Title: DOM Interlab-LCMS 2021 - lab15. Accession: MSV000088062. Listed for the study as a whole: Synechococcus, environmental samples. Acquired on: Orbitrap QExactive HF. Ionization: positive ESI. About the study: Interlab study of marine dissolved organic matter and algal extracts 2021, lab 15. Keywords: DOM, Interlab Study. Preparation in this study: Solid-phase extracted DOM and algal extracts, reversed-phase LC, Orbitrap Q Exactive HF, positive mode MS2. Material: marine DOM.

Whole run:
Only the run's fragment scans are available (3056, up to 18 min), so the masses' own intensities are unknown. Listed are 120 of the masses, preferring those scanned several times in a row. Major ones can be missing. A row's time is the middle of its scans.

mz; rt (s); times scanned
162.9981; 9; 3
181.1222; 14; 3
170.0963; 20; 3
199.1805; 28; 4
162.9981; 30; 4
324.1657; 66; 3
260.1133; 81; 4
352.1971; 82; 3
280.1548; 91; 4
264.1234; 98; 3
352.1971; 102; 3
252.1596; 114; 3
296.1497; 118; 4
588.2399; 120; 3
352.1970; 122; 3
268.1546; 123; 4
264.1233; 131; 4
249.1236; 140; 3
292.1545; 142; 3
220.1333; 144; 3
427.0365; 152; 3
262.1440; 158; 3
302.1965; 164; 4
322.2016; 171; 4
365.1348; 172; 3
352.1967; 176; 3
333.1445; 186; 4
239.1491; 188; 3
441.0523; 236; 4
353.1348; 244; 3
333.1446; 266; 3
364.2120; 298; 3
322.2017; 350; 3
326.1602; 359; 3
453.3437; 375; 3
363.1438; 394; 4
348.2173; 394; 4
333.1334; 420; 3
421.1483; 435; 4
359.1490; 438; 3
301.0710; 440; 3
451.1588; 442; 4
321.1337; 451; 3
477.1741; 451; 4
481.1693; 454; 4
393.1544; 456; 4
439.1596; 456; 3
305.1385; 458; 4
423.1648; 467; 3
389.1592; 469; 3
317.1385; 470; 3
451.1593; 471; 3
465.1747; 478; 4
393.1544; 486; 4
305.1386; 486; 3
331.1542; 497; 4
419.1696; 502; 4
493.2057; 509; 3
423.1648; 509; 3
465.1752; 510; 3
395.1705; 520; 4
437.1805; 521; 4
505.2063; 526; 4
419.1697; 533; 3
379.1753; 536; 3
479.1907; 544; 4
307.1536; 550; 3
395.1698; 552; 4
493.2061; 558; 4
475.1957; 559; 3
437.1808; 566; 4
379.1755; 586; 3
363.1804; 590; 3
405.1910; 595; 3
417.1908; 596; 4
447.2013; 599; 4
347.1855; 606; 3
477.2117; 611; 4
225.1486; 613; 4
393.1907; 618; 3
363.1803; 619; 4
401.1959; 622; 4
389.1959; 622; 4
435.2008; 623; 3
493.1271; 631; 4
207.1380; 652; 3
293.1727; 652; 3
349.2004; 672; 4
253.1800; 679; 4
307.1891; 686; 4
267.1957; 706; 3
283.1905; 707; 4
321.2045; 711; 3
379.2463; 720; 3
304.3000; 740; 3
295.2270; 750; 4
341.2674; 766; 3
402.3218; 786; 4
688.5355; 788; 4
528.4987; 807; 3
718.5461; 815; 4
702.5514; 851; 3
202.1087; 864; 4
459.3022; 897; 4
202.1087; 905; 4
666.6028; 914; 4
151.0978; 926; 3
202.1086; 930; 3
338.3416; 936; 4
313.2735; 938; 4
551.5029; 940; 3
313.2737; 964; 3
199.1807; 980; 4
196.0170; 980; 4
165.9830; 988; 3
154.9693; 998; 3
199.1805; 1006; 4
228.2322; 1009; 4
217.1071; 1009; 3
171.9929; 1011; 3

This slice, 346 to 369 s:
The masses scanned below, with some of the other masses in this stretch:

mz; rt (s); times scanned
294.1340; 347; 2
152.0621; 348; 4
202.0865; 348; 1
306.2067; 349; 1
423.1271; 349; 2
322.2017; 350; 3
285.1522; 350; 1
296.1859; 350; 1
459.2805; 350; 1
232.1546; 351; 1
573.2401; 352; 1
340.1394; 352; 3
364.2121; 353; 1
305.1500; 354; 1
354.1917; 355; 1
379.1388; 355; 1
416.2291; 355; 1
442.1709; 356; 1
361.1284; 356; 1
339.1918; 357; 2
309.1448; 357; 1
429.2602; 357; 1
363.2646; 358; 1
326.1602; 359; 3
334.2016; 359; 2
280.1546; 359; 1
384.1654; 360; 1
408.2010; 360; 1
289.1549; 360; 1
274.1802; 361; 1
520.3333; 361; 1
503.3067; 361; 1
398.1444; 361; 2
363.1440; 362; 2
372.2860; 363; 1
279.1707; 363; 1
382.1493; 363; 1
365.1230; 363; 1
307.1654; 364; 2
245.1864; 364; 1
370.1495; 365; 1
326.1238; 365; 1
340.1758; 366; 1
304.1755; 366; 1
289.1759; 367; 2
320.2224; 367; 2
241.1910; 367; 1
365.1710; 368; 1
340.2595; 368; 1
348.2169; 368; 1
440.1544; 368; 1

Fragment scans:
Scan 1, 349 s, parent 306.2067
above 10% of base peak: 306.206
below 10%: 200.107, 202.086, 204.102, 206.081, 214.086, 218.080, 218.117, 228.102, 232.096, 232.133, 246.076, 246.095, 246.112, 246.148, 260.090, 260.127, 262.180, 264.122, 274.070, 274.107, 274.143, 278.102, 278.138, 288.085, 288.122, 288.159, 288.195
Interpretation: Tentative composition C18H28NO3+.

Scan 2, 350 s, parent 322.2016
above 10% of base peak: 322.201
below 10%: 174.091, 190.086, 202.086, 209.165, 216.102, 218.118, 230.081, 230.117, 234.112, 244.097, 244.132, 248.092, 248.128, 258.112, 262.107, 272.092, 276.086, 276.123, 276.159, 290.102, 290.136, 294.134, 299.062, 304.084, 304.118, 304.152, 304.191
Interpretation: Tentative composition C18H28NO4+. This spectrum alone may not be enough to confirm it.

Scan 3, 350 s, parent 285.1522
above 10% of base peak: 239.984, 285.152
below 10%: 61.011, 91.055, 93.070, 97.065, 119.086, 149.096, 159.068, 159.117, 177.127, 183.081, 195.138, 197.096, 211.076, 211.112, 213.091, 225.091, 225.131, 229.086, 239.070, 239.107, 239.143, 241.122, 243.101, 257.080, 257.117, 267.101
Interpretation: Neutral losses: C2H4O2 to 225.131. By mass alone: 149.096 C10H13O+, 119.086 C9H11+, 97.065 C6H9O+, 93.070 C7H9+, 91.055 C7H7+. No confident formula. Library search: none.

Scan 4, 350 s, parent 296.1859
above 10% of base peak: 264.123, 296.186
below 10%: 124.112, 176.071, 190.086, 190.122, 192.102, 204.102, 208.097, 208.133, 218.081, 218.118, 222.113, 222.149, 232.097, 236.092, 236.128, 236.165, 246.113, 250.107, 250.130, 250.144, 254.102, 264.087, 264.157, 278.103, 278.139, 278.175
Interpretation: Neutral losses: C2H6O to 250.144, C2H4O2 to 236.165. By mass alone: 124.112 C8H14N+. No confident formula. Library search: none.

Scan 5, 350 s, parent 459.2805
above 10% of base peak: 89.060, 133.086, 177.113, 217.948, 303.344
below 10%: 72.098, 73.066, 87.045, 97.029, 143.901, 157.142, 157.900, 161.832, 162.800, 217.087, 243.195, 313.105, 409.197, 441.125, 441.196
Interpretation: Tentative formulas, best first: C20H43O11+ 0.65. Top candidate: [M+H]+ of C20H42O11. Under C20H43O11+: fragments: 217.087 C13H13O3+, 177.113 C8H17O4+, 133.086 C6H13O3+, 97.029 C5H5O2+, 89.060 C4H9O2+, 87.045 C4H7O2+, 73.066 C4H9O+. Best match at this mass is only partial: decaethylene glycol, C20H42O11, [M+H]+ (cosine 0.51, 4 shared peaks).

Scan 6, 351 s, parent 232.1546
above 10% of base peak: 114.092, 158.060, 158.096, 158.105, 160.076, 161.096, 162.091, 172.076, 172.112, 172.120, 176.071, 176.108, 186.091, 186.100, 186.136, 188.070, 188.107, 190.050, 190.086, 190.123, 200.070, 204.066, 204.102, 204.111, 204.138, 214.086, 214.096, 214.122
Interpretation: Tentative composition C11H22NO4+.

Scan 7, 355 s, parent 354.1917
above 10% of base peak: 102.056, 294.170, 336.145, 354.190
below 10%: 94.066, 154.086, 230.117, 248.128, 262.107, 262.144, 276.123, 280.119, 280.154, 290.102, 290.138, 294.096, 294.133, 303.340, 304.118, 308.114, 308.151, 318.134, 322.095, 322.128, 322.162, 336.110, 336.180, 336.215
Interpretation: Neutral losses: C2H6O to 308.151, C2H4O2 to 294.170. By mass alone: 102.056 C4H8NO2+, 94.066 C6H8N+. No confident formula. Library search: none.

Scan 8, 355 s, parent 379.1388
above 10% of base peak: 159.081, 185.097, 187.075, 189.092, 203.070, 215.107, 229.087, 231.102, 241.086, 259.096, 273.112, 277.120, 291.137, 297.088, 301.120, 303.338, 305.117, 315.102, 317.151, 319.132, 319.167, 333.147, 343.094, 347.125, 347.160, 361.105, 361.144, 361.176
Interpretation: Tentative composition C19H23O8+. This scan alone may not settle the call.

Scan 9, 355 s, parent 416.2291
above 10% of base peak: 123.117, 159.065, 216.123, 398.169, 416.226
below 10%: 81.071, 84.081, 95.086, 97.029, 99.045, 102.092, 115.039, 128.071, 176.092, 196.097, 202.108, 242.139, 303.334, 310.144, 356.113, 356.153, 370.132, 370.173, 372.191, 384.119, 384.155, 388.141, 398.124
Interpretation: C20H34NO8+; most likely C20H33NO8 as [M+H]+. No structure assigned. Estimated probability 0.77.
Ranked candidates for C20H33NO8 [M+H]+:
  0.13 COC(=O)CCC(=O)OCCN1C(C)(C)CC(OC(=O)CCC(=O)O)CC1(C)C (in silico)
  0.87 other
Assigned peaks:
  81.071 C6H9+
  84.081 C5H10N+
  99.045 C5H7O2+
  115.039 C5H7O3+
  123.117 C9H15+
  159.065 C7H11O4+
  176.092 C7H14NO4+
  202.108 C9H16NO4+
  216.123 C10H18NO4+
  416.226 C20H34NO8+ precursor

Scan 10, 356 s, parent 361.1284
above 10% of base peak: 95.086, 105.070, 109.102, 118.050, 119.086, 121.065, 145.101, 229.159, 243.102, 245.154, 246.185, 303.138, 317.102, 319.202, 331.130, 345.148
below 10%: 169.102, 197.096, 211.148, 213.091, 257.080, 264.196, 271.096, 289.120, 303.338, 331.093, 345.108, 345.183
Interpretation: The ion is C19H21O7+. Some main peaks are unassigned, so the spectrum may be mixed.

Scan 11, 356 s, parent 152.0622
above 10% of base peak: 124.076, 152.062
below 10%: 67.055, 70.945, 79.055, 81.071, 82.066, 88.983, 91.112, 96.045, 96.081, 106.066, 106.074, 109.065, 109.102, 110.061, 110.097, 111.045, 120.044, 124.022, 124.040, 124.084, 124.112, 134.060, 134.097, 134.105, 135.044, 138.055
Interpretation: No confident formula. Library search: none.

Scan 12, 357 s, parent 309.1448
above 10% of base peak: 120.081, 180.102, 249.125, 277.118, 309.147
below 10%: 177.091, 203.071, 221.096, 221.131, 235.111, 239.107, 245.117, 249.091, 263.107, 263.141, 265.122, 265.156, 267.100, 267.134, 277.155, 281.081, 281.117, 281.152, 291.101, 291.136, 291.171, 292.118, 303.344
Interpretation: C15H21N2O5+; most likely C15H20N2O5 as [M+H]+. No structure assigned. Estimated probability 0.78.
Ranked candidates for C15H20N2O5 [M+H]+:
  0.20 COC(=O)CC(N)C(=O)NC(Cc1ccccc1)C(=O)OC
  0.03 COC(=O)C(Cc1ccccc1)NC(=O)CCC(N)C(=O)O (in silico)
  0.77 other
Assigned peaks:
  120.081 C8H10N+
  177.091 C11H13O2+
  180.102 C10H14NO2+
  203.071 C12H11O3+
  249.125 C13H17N2O3+ (C2H4O2 lost)
  263.141 C14H19N2O3+ (CH2O2 lost)
  265.156 C14H21N2O3+ (CO2 lost)
  267.134 C13H19N2O4+ (C2H2O lost)
  291.136 C15H19N2O4+ (H2O lost)
  292.118 C15H18NO5+ (NH3 lost)
  309.147 C15H21N2O5+ precursor

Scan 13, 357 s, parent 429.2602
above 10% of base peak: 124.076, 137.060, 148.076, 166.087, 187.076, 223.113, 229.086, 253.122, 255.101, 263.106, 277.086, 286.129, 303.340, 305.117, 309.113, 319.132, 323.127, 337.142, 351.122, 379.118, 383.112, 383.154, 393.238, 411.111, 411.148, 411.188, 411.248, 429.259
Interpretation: Tentative composition C21H37N2O7+. This scan alone may not settle the call.

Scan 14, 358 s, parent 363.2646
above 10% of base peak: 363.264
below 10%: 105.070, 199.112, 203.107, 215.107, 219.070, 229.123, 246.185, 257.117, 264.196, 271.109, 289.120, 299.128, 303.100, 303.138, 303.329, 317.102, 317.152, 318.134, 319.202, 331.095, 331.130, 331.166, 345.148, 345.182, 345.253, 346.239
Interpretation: Tentative composition C21H35N2O3+.

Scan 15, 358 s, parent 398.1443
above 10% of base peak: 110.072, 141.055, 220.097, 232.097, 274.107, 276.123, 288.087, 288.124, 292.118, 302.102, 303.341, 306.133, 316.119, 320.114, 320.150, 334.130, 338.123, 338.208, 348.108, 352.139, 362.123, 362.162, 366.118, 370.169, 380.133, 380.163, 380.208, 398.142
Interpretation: Neutral losses: CH4O to 366.118, CH2O2 to 352.139, C2H4O2 to 338.123, CH2O2 + H2O to 334.130. By mass alone: 110.072 C5H8N3+. Commonly read as 110.072 (histidine immonium), though other structures fit. No confident formula. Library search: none.

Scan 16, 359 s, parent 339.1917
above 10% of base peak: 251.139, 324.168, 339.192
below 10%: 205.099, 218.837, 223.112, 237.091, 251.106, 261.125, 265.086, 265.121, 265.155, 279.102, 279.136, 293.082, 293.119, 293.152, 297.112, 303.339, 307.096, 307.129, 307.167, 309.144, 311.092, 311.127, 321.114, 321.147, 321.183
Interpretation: Neutral losses: C2H6O to 293.152. Tentative formulas, best first: C17H27N2O5+ 0.82. Top candidate: [M+H]+ of C17H26N2O5. Under C17H27N2O5+: assigned ions: 321.183 C17H25N2O4+, 309.144 C15H21N2O5+, 307.167 C16H23N2O4+, 293.152 C15H21N2O4+, 279.136 C14H19N2O4+, 265.155 C14H21N2O3+, 261.125 C14H17N2O3+, 251.139 C13H19N2O3+, 223.112 C16H15O+, 205.099 C11H13N2O2+. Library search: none.

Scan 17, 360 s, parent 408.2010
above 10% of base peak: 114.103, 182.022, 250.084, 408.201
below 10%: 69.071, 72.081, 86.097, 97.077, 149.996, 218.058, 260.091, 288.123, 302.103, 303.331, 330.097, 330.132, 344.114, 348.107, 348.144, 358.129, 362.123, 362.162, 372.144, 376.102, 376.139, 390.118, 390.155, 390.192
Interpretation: By mass alone: 114.103 C5H12N3+, 86.097 C5H12N+, 72.081 C4H10N+, 69.071 C5H9+. No confident formula. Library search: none.

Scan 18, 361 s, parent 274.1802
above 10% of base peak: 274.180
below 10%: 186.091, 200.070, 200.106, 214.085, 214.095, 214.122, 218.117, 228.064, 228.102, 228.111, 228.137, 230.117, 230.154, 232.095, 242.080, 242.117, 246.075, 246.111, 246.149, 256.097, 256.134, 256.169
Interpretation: Neutral losses: C2H4 to 246.149, C4H8 to 218.117. No confident formula. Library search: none.

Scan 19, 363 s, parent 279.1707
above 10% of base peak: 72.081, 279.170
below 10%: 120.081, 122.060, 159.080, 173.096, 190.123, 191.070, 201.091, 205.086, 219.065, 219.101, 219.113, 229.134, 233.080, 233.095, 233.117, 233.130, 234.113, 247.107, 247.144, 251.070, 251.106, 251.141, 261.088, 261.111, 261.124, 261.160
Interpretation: Tentative composition C15H23N2O3+. This spectrum alone may not be enough to confirm it. Estimated probability 0.72.
Ranked candidates for C15H22N2O3 [M+H]+:
  0.39 Feruloylcadaverine, COc1cc(C=CC(=O)NCCCCCN)ccc1O
  0.61 other
Assigned peaks:
  72.081 C4H10N+
  120.081 C8H10N+
  122.060 C7H8NO+
  159.080 C11H11O+
  173.096 C12H13O+
  190.123 C12H16NO+ (C3H7NO2 lost)
  191.070 C11H11O3+ (C4H12N2 lost)
  219.113 C12H15N2O2+ (C3H8O lost)
  229.134 C14H17N2O+
  233.130 C13H17N2O2+ (C2H6O lost)
  234.113 C13H16NO3+ (C2H7N lost)
  247.144 C14H19N2O2+ (CH4O lost)
  279.170 C15H23N2O3+ precursor

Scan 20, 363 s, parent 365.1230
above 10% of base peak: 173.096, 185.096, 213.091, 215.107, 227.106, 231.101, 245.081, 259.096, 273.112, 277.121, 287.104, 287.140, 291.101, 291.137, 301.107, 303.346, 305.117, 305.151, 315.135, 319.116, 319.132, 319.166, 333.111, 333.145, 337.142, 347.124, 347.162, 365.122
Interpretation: C18H21O8+; most likely C18H20O8 as [M+H]+. No structure assigned.

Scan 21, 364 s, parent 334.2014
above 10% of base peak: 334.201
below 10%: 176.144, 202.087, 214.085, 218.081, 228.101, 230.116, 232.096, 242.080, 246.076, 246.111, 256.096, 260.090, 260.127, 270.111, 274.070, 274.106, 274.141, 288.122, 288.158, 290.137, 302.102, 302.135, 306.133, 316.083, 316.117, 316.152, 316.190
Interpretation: Tentative composition C19H28NO4+.

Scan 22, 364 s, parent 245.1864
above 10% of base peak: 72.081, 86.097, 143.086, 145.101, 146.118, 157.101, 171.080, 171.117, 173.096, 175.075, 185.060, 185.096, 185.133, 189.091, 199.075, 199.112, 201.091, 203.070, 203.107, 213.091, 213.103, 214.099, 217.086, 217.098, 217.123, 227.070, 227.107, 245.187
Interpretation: By mass alone: 86.097 C5H12N+, 72.081 C4H10N+. Commonly read as 86.097 (leucine or isoleucine immonium), though other structures fit. No confident formula. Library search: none.

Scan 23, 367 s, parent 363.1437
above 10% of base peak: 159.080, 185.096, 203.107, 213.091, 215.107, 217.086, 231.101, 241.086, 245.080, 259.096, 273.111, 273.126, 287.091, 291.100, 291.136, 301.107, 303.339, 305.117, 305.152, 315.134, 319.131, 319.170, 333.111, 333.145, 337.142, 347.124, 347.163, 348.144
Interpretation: Reads as metal adduct ion. Estimated probability 0.59.

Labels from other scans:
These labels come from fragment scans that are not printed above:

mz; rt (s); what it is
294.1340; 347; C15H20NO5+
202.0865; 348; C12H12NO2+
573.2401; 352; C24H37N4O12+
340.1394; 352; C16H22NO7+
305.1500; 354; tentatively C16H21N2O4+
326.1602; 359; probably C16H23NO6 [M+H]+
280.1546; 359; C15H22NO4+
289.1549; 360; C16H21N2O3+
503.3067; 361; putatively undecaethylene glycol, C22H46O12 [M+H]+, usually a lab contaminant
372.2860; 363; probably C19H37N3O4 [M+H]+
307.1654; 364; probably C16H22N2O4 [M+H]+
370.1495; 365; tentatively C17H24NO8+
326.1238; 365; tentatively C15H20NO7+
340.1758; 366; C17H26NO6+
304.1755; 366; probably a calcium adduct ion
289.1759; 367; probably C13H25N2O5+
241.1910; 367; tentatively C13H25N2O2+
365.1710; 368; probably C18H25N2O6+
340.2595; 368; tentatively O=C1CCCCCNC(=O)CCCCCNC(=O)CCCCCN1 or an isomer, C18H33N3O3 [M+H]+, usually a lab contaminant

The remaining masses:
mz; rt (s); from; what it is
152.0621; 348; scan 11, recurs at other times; unassigned (perhaps background, or a peak's tail)
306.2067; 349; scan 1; tentatively C18H28NO3+
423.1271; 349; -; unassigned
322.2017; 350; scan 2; tentatively C18H28NO4+
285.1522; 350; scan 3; unassigned
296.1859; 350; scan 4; unassigned
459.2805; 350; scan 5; unassigned
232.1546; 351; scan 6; tentatively C11H22NO4+
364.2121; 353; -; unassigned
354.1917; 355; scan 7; unassigned
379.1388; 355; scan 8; tentatively C19H23O8+
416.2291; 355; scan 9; probably C20H33NO8 [M+H]+
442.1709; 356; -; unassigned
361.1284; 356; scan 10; probably C19H21O7+ (the spectrum may be mixed)
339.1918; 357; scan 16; unassigned
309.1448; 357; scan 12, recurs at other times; probably C15H20N2O5 [M+H]+ (perhaps background, or a peak's tail)
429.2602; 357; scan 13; tentatively C21H37N2O7+
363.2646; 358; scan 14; tentatively C21H35N2O3+
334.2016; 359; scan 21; tentatively C19H28NO4+
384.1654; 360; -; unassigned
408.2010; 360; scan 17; unassigned
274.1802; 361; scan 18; unassigned
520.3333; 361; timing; probably [M+NH4]+ of the molecule that gives 503.3067 (putatively undecaethylene glycol), usually a lab contaminant
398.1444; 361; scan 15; unassigned
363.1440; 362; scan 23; probably a metal adduct ion
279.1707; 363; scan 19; tentatively C15H23N2O3+
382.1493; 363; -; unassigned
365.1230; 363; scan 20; probably C18H20O8 [M+H]+
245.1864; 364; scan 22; unassigned
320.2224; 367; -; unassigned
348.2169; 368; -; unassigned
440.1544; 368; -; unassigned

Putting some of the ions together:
- At 361 s, 2 masses probably come from one molecule, putatively undecaethylene glycol (C22H46O12), usually a lab contaminant: 503.3067 [M+H]+ and 520.3333 [M+NH4]+.